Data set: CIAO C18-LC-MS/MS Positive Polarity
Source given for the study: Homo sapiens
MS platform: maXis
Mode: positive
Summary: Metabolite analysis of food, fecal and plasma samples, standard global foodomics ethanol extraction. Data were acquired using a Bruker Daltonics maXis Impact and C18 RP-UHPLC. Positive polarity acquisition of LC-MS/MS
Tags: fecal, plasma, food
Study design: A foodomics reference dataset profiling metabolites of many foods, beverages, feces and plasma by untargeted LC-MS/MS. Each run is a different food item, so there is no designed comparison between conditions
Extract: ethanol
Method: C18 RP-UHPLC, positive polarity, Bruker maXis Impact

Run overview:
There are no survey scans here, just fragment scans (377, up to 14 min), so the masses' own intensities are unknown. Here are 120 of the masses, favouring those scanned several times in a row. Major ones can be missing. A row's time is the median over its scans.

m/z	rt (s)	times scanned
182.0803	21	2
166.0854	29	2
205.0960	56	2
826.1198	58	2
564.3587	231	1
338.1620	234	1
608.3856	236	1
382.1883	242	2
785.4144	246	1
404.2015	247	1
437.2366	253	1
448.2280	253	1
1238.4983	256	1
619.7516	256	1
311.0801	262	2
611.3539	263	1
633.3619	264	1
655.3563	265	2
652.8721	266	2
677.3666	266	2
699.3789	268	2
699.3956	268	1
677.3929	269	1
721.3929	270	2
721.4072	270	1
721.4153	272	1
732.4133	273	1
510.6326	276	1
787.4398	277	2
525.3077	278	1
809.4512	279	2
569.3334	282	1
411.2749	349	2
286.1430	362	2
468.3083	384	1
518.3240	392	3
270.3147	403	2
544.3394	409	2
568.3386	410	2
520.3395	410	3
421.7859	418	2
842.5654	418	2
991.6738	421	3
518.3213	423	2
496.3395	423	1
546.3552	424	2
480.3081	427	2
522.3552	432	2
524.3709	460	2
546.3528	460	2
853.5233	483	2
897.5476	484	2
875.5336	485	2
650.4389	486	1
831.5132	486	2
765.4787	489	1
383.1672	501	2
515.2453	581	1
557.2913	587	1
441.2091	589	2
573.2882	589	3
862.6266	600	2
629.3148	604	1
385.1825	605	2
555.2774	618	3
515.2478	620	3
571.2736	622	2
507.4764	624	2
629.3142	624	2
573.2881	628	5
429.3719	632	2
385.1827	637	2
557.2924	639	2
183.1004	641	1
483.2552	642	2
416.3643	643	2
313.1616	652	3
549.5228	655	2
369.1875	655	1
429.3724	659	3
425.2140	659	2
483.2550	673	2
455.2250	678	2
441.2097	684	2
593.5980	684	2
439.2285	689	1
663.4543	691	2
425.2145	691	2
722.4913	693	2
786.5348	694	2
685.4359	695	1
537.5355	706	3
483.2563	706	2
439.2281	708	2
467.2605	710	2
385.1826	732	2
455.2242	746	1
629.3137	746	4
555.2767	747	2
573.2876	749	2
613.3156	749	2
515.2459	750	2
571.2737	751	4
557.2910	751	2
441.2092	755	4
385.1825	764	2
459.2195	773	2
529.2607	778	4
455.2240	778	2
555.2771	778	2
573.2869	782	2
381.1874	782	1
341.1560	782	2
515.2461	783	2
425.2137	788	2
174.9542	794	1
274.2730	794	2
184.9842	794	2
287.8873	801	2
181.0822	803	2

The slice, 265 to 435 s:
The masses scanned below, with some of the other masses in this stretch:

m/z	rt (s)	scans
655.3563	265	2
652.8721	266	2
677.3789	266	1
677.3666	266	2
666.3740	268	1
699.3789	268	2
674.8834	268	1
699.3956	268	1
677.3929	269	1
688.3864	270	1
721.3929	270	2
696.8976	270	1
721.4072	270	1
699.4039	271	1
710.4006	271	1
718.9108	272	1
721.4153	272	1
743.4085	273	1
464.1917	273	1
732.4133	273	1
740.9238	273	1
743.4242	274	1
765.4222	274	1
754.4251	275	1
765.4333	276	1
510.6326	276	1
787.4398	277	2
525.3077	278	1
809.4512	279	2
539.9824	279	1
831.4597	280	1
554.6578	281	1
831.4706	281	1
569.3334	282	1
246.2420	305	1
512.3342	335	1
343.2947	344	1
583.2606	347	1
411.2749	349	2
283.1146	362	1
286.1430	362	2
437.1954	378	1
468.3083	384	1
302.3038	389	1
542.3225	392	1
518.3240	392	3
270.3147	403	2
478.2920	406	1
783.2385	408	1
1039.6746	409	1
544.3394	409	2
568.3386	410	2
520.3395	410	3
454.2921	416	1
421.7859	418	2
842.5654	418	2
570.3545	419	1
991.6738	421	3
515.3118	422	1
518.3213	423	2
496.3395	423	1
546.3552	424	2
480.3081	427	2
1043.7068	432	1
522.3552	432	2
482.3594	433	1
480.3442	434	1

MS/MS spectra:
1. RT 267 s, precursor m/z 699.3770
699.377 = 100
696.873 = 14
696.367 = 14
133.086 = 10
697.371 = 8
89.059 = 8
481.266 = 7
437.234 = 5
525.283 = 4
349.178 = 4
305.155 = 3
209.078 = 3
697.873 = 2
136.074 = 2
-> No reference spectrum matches. Formula: undetermined. Low-mass fragments fit 89.059 C4H9O2+.

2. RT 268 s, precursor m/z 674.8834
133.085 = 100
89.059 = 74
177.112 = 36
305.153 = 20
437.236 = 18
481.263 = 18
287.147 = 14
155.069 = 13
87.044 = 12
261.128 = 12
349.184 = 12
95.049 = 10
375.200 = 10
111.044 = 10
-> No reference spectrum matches. Formula: undetermined. Low-mass fragments fit 89.059 C4H9O2+, 87.044 C4H7O2+.

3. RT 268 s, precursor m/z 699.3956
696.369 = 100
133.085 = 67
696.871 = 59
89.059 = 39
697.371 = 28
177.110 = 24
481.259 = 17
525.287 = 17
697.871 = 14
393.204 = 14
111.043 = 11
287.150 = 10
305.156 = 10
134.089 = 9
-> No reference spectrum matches. Formula: undetermined. Low-mass fragments fit 89.059 C4H9O2+.

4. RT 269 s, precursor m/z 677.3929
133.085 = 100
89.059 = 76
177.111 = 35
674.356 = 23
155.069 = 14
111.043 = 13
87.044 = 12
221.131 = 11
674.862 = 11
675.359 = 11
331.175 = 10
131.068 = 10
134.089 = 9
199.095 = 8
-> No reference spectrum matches. Formula: undetermined. Low-mass fragments fit 89.059 C4H9O2+, 87.044 C4H7O2+.

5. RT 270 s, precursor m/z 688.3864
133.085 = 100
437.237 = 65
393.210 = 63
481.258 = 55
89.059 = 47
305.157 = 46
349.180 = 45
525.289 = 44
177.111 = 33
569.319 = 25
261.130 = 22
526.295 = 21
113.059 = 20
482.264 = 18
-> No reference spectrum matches. Formula: undetermined. Low-mass fragments fit 89.059 C4H9O2+.

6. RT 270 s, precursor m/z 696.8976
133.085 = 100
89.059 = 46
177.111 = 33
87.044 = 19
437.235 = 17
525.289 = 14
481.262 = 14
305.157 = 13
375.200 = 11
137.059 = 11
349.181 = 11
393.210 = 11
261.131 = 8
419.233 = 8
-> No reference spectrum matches. Formula: undetermined. Low-mass fragments fit 89.059 C4H9O2+, 87.044 C4H7O2+.

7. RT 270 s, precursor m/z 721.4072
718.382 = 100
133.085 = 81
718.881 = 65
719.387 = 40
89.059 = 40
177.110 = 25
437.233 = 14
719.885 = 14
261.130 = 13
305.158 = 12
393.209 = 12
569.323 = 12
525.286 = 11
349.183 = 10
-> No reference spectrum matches. Formula: undetermined. Low-mass fragments fit 89.059 C4H9O2+.

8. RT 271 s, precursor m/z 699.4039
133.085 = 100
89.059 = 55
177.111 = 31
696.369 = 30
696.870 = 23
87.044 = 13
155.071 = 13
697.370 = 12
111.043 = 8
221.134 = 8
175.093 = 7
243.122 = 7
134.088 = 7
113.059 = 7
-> Ion formula probably C40H59O10+. This spectrum alone may not be enough to confirm it.
Peaks: 243.122 C12H19O5+; 113.059 C6H9O2+; 111.043 C6H7O2+; 87.044 C4H7O2+

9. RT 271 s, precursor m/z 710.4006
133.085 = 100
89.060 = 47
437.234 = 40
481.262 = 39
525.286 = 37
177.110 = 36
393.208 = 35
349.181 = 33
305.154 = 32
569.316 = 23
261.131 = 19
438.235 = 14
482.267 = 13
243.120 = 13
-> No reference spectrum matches. Formula: undetermined. Low-mass fragments fit 89.060 C4H9O2+.

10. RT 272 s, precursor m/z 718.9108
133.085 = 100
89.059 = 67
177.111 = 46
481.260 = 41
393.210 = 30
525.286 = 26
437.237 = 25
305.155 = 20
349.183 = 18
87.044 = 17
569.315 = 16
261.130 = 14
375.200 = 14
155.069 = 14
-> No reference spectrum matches. Formula: undetermined. Low-mass fragments fit 89.059 C4H9O2+, 87.044 C4H7O2+.

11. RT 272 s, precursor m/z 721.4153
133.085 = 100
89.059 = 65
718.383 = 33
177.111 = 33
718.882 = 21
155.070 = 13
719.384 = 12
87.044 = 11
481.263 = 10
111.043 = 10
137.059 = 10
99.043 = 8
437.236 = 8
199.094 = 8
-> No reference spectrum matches. Tentative formulas, best first: C39H61O12+ 0.20; C32H66O15P+ 0.15. Low-mass fragments fit 89.059 C4H9O2+, 87.044 C4H7O2+.

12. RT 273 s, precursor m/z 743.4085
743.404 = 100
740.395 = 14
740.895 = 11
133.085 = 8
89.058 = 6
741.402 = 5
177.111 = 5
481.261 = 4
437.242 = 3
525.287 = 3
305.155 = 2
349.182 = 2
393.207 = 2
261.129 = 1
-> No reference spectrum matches. Formula: undetermined. Low-mass fragments fit 89.058 C4H9O2+.

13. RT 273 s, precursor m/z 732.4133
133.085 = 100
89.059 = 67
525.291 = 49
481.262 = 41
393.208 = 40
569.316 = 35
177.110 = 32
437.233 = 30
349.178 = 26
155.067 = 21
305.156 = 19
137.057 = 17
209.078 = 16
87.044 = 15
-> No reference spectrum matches. Formula: undetermined. Low-mass fragments fit 89.059 C4H9O2+, 87.044 C4H7O2+.

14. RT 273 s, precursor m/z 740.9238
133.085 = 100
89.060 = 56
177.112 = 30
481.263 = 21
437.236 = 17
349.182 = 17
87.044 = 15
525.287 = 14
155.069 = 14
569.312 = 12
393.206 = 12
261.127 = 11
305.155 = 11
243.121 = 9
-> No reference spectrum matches. Formula: undetermined. Low-mass fragments fit 89.060 C4H9O2+, 87.044 C4H7O2+.

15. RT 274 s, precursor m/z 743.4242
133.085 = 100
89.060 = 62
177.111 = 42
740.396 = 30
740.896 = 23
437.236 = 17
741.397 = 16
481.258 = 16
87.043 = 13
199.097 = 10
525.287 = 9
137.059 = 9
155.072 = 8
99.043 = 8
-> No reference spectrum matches. Formula: undetermined. Low-mass fragments fit 89.060 C4H9O2+, 87.043 C4H7O2+.

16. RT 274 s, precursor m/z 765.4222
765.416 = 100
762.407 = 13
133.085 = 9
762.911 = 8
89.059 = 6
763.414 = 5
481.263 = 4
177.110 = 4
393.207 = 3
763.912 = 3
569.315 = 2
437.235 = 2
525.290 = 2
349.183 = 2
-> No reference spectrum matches. Formula: undetermined. Low-mass fragments fit 89.059 C4H9O2+.

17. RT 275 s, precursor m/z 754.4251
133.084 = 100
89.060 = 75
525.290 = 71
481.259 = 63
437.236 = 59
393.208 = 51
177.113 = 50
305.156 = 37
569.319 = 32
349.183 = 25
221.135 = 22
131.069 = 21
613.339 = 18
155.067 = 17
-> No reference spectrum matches. Formula: undetermined. Low-mass fragments fit 89.060 C4H9O2+.

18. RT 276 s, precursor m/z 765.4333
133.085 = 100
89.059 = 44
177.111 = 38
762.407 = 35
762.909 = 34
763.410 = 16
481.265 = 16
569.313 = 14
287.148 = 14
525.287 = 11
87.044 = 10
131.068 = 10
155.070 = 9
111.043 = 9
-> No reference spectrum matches. Formula: undetermined. Low-mass fragments fit 89.059 C4H9O2+, 87.044 C4H7O2+.

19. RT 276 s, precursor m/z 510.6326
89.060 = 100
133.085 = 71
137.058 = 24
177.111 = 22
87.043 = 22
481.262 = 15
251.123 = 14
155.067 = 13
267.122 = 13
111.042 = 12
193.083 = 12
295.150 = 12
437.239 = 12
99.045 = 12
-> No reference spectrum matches. Formula: undetermined. Low-mass fragments fit 89.060 C4H9O2+, 87.043 C4H7O2+.

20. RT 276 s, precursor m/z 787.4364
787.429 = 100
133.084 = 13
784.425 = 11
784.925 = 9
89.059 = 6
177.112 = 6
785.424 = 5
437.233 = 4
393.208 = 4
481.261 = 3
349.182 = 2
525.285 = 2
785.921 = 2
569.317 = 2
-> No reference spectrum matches. Formula: undetermined. Low-mass fragments fit 89.059 C4H9O2+.

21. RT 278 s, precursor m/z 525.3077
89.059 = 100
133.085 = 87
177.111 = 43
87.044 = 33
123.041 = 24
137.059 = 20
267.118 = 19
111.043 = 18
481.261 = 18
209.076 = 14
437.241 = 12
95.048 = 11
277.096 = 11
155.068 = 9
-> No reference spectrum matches. Formula: undetermined. Low-mass fragments fit 89.059 C4H9O2+, 87.044 C4H7O2+.

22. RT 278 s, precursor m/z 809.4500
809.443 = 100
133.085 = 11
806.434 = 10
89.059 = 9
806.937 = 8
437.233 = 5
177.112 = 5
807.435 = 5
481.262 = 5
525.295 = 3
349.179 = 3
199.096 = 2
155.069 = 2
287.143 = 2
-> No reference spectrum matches. Formula: undetermined. Low-mass fragments fit 89.059 C4H9O2+.

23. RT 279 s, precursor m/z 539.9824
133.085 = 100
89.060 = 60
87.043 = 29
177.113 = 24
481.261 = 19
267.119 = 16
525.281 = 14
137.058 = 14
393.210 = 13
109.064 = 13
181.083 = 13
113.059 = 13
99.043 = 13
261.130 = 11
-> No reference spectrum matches. Formula: undetermined. Low-mass fragments fit 89.060 C4H9O2+, 87.043 C4H7O2+.

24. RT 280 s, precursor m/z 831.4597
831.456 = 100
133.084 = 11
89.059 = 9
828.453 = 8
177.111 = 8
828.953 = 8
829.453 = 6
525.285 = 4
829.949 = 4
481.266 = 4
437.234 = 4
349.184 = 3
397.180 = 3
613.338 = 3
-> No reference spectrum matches. Formula: undetermined. Low-mass fragments fit 89.059 C4H9O2+.

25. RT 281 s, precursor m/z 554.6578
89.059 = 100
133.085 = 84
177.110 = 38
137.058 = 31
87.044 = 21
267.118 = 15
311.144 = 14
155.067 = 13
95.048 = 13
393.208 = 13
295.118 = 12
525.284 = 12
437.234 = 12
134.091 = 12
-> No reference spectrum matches. Formula: undetermined. Low-mass fragments fit 89.059 C4H9O2+, 87.044 C4H7O2+.

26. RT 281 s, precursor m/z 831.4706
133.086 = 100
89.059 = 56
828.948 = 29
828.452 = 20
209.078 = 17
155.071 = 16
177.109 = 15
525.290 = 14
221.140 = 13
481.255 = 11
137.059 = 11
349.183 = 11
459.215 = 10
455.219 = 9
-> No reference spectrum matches. Formula: undetermined. Low-mass fragments fit 89.059 C4H9O2+.

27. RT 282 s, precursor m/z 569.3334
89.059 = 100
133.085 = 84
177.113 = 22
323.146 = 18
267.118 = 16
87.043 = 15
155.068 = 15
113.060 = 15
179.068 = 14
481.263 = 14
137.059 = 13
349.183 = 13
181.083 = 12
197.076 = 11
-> Ion formula probably C30H49O10+. A better scan would help confirm this.
Peaks: 349.183 C16H29O8+; 323.146 C17H23O6+; 179.068 C10H11O3+; 155.068 C8H11O3+; 133.085 C6H13O3+; 89.059 C4H9O2+; 87.043 C4H7O2+

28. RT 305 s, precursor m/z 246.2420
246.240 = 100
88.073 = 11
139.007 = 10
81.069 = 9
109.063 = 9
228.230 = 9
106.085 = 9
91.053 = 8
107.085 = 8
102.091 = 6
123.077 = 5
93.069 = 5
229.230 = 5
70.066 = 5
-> Ion formula probably C14H32NO2+.

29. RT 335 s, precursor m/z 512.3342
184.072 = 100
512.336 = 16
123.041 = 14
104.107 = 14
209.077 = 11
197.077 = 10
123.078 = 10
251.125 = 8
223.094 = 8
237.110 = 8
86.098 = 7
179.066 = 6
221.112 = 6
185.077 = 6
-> Ion C24H51NO8P+, likely [M+H]+ of C24H50NO8P; structure open. A better scan would help confirm this.
Peaks: 512.336 C24H51NO8P+ (precursor); 251.125 C14H19O4+; 223.094 C12H15O4+; 184.072 C5H15NO4P+; 104.107 C5H14NO+

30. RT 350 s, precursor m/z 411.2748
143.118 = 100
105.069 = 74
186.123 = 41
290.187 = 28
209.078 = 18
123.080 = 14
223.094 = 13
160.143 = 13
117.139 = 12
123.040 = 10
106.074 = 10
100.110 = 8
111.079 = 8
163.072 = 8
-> Likely CC(NC(=O)NCCCCCCNC(=O)NC(C)c1ccccc1)c1ccccc1 (C24H34N4O2, [M+H]+). Class: Benzene and substituted derivatives.
Structure candidates for C24H34N4O2 [M+H]+, most likely first: CC(NC(=O)NCCCCCCNC(=O)NC(C)c1ccccc1)c1ccccc1 75%; other 25%
Peaks: 186.123 C8H16N3O2+; 160.143 C7H18N3O+; 143.118 C7H15N2O+; 117.139 C6H17N2+; 111.079 C7H11O+; 105.069 C8H9+ (piece *C(C)c1ccccc1)

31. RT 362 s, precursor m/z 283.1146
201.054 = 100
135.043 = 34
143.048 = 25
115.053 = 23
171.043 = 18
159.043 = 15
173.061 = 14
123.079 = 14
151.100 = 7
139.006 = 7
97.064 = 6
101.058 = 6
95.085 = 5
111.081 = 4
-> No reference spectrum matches. Tentative formulas, best first: C14H19O6+ 0.15. Low-mass fragments fit 95.085 C7H11+.

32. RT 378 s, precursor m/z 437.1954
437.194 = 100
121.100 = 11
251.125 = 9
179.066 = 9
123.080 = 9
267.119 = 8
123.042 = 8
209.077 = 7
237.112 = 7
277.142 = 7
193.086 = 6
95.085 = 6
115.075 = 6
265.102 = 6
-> Ion formula probably C24H30NaO6+. A better scan would help confirm this.
Peaks: 437.194 C24H30NaO6+ (precursor); 277.142 C16H21O4+; 265.102 C12H18NaO5+; 179.066 C8H12NaO3+; 121.100 C9H13+; 115.075 C6H11O2+; 95.085 C7H11+

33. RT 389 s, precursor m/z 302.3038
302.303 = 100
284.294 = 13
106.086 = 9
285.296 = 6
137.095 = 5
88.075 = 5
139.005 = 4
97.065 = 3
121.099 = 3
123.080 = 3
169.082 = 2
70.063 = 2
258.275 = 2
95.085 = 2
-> Ion C18H40NO2+, likely [M+H]+ of C18H39NO2; structure open.
Structure candidates, most likely first: stearic acid, CCCCCCCCCCCCCCCCCC(=O)O as [M+NH4]+ 12%; 2,2'-(Tetradecylimino)diethanol, CCCCCCCCCCCCCCN(CCO)CCO as [M+H]+ 6%; other 82%
Peaks: 302.303 C18H40NO2+ (precursor); 284.294 C18H38NO+ loss of H2O; 121.099 C9H13+; 106.086 C4H12NO2+; 97.065 C6H9O+; 95.085 C7H11+; 88.075 C4H10NO+

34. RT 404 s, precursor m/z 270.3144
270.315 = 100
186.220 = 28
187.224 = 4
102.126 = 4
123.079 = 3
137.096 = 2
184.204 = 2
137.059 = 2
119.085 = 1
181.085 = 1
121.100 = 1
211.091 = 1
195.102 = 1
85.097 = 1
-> Composition C18H40N+; not identified further. A better scan would help confirm this.
Peaks: 270.315 C18H40N+ (precursor); 186.220 C12H28N+ loss of C6H12; 184.204 C12H26N+ loss of C6H14; 102.126 C6H16N+

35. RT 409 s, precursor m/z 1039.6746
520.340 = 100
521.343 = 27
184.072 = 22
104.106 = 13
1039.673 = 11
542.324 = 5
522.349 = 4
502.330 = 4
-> Ion formula probably C52H101N2O14P2+. Some main peaks are unassigned, so the spectrum may be mixed.

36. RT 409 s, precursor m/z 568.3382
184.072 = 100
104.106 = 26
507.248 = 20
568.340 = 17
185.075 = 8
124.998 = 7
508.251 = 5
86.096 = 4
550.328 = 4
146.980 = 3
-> Likely the lipid LPC 22:6 (C30H50NO7P, [M+H]+).
Peaks: 568.340 C30H51NO7P+ (precursor); 550.328 C30H49NO6P+ loss of H2O; 184.072 C5H15NO4P+; 124.998 C2H6O4P+; 104.106 C5H14NO+; 86.096 C5H12N+

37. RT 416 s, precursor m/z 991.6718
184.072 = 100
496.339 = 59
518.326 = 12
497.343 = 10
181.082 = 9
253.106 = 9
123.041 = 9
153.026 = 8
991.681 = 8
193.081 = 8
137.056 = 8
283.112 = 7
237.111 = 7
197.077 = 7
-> Composition C48H101N2O14P2+; not identified further. A better scan would help confirm this.
Peaks: 253.106 C13H17O5+; 193.081 C6H13N2O5+; 184.072 C5H15NO4P+

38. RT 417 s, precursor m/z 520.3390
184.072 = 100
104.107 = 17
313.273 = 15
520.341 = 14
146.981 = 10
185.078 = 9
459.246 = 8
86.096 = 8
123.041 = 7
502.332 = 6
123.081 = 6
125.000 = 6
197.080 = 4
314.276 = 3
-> A weak lead: LPC 18:2, C26H50NO7P, [M+H]+.
Peaks: 520.341 C26H51NO7P+ (precursor); 313.273 C19H37O3+; 184.072 C5H15NO4P+; 125.000 C2H6O4P+; 104.107 C5H14NO+; 86.096 C5H12N+

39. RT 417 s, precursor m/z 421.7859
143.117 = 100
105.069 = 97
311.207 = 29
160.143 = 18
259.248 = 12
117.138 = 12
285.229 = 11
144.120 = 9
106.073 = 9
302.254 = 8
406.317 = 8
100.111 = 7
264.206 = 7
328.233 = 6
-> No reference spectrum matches. Formula: undetermined. Low-mass fragments fit 160.143 C7H18N3O+, 117.138 C6H17N2+, 105.069 C8H9+, 100.111 C6H14N+.

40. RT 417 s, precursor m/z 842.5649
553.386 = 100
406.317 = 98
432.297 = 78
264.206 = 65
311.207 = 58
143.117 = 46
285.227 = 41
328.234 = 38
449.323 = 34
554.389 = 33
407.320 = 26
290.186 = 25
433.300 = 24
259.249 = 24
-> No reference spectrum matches. Formula: undetermined.

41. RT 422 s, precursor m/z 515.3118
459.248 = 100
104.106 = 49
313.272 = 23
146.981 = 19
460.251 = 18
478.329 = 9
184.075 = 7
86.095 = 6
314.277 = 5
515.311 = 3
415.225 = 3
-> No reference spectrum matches. Formula: undetermined. Mass differences fit C4H8 to 459.248. Low-mass fragments fit 104.106 C5H14NO+, 86.095 C5H12N+.

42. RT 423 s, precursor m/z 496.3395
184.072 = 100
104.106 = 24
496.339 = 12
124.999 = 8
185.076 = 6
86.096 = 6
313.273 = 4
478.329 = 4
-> Fragments are those of a lysophosphatidylcholine. Mass fits LPC 16:0, C24H50NO7P, as [M+H]+.
Peaks: 496.339 C24H51NO7P+ (precursor); 313.273 C19H37O3+; 184.072 C5H15NO4P+; 124.999 C2H6O4P+; 104.106 C5H14NO+; 86.096 C5H12N+

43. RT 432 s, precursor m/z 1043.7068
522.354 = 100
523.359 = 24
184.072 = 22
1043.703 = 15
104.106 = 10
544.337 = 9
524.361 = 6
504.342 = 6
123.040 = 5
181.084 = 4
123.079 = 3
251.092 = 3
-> Composition C52H105N2O14P2+; not identified further. Some main peaks are unassigned, so the spectrum may be mixed.

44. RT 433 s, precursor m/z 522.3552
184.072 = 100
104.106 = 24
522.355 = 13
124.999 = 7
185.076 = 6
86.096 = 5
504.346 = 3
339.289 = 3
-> LPC 18:1, C26H52NO7P, [M+H]+; lysophosphatidylcholine by its class-specific fragments.
Peaks: 522.355 C26H53NO7P+ (precursor); 184.072 C5H15NO4P+; 124.999 C2H6O4P+; 104.106 C5H14NO+; 86.096 C5H12N+

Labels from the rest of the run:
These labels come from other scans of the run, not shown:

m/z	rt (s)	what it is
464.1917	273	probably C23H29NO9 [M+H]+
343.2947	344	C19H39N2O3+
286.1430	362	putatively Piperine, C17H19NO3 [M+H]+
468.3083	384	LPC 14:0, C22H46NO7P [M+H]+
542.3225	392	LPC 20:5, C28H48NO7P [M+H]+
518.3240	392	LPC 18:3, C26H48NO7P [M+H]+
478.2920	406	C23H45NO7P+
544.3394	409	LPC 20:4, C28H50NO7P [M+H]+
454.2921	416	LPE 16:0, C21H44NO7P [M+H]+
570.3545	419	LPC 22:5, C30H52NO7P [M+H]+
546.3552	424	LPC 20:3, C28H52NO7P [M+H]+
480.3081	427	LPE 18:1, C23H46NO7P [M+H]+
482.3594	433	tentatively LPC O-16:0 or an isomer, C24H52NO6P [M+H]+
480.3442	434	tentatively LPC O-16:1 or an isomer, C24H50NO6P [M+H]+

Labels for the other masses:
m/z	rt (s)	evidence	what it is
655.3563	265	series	likely an ethoxylated polymer, one of a series 44.026 Da apart in neutral mass
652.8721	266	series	likely an ethoxylated polymer, one of a series 44.026 Da apart in neutral mass
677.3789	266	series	likely an ethoxylated polymer, one of a series 44.026 Da apart in neutral mass
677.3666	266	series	likely an ethoxylated polymer, one of a series 44.026 Da apart in neutral mass
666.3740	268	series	likely an ethoxylated polymer, one of a series 44.026 Da apart in neutral mass
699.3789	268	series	likely an ethoxylated polymer, one of a series 44.026 Da apart in neutral mass
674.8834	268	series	likely an ethoxylated polymer, one of a series 44.026 Da apart in neutral mass
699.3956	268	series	likely an ethoxylated polymer, one of a series 44.026 Da apart in neutral mass
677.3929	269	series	likely an ethoxylated polymer, one of a series 44.026 Da apart in neutral mass
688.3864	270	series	likely an ethoxylated polymer, one of a series 44.026 Da apart in neutral mass
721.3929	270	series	likely an ethoxylated polymer, one of a series 44.026 Da apart in neutral mass
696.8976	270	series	likely an ethoxylated polymer, one of a series 44.026 Da apart in neutral mass
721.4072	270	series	likely an ethoxylated polymer, one of a series 44.026 Da apart in neutral mass
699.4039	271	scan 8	tentatively C40H59O10+, in a PEG-type series, so probably a contaminant
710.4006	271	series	likely an ethoxylated polymer, one of a series 44.026 Da apart in neutral mass
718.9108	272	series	likely an ethoxylated polymer, one of a series 44.026 Da apart in neutral mass
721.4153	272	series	likely an ethoxylated polymer, one of a series 44.026 Da apart in neutral mass
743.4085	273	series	likely an ethoxylated polymer, one of a series 44.026 Da apart in neutral mass
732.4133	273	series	likely an ethoxylated polymer, one of a series 44.026 Da apart in neutral mass
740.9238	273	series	likely an ethoxylated polymer, one of a series 44.026 Da apart in neutral mass
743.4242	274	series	likely an ethoxylated polymer, one of a series 44.026 Da apart in neutral mass
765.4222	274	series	likely an ethoxylated polymer, one of a series 44.026 Da apart in neutral mass
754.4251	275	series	likely an ethoxylated polymer, one of a series 44.026 Da apart in neutral mass
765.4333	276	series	likely an ethoxylated polymer, one of a series 44.026 Da apart in neutral mass
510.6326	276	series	likely an ethoxylated polymer, one of a series 44.026 Da apart in neutral mass
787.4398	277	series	likely an ethoxylated polymer, one of a series 44.026 Da apart in neutral mass
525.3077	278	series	likely an ethoxylated polymer, one of a series 44.026 Da apart in neutral mass
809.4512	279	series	likely an ethoxylated polymer, one of a series 44.026 Da apart in neutral mass
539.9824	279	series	likely an ethoxylated polymer, one of a series 44.026 Da apart in neutral mass
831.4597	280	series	likely an ethoxylated polymer, one of a series 44.026 Da apart in neutral mass
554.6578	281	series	likely an ethoxylated polymer, one of a series 44.026 Da apart in neutral mass
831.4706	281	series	likely an ethoxylated polymer, one of a series 44.026 Da apart in neutral mass
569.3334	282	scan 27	tentatively C30H49O10+, in a PEG-type series, so probably a contaminant
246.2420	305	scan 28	tentatively C14H32NO2+
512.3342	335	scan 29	probably C24H50NO8P [M+H]+
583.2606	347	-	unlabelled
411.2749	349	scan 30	likely CC(NC(=O)NCCCCCCNC(=O)NC(C)c1ccccc1)c1ccccc1, C24H34N4O2 [M+H]+
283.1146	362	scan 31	unlabelled
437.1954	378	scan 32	tentatively C24H30NaO6+
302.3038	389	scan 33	probably C18H39NO2 [M+H]+
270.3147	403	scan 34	probably C18H40N+
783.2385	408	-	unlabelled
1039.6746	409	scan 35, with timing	probably [2M+H]+ of the molecule that gives 520.3395 (tentatively LPC 18:2)
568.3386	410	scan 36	likely LPC 22:6, C30H50NO7P [M+H]+
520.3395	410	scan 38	tentatively LPC 18:2, C26H50NO7P [M+H]+
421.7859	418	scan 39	unlabelled
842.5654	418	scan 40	unlabelled
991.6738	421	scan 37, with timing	probably [2M+H]+ of the molecule that gives 496.3395 (LPC 16:0)
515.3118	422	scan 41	unlabelled
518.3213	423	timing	probably [M+Na]+ of the molecule that gives 496.3395 (LPC 16:0)
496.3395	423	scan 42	LPC 16:0, C24H50NO7P [M+H]+
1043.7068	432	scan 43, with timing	probably [2M+H]+ of the molecule that gives 522.3552 (LPC 18:1)
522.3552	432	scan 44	LPC 18:1, C26H52NO7P [M+H]+

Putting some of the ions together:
- At 410 s, 2 masses probably come from one molecule, tentatively LPC 18:2 (C26H50NO7P): 520.3395 [M+H]+ and 1039.6746 [2M+H]+.
- At 423 s, 3 masses probably come from one molecule, LPC 16:0 (C24H50NO7P): 496.3395 [M+H]+, 518.3213 [M+Na]+ and 991.6738 [2M+H]+.
- At 432 s, 2 masses probably come from one molecule, LPC 18:1 (C26H52NO7P): 522.3552 [M+H]+ and 1043.7068 [2M+H]+.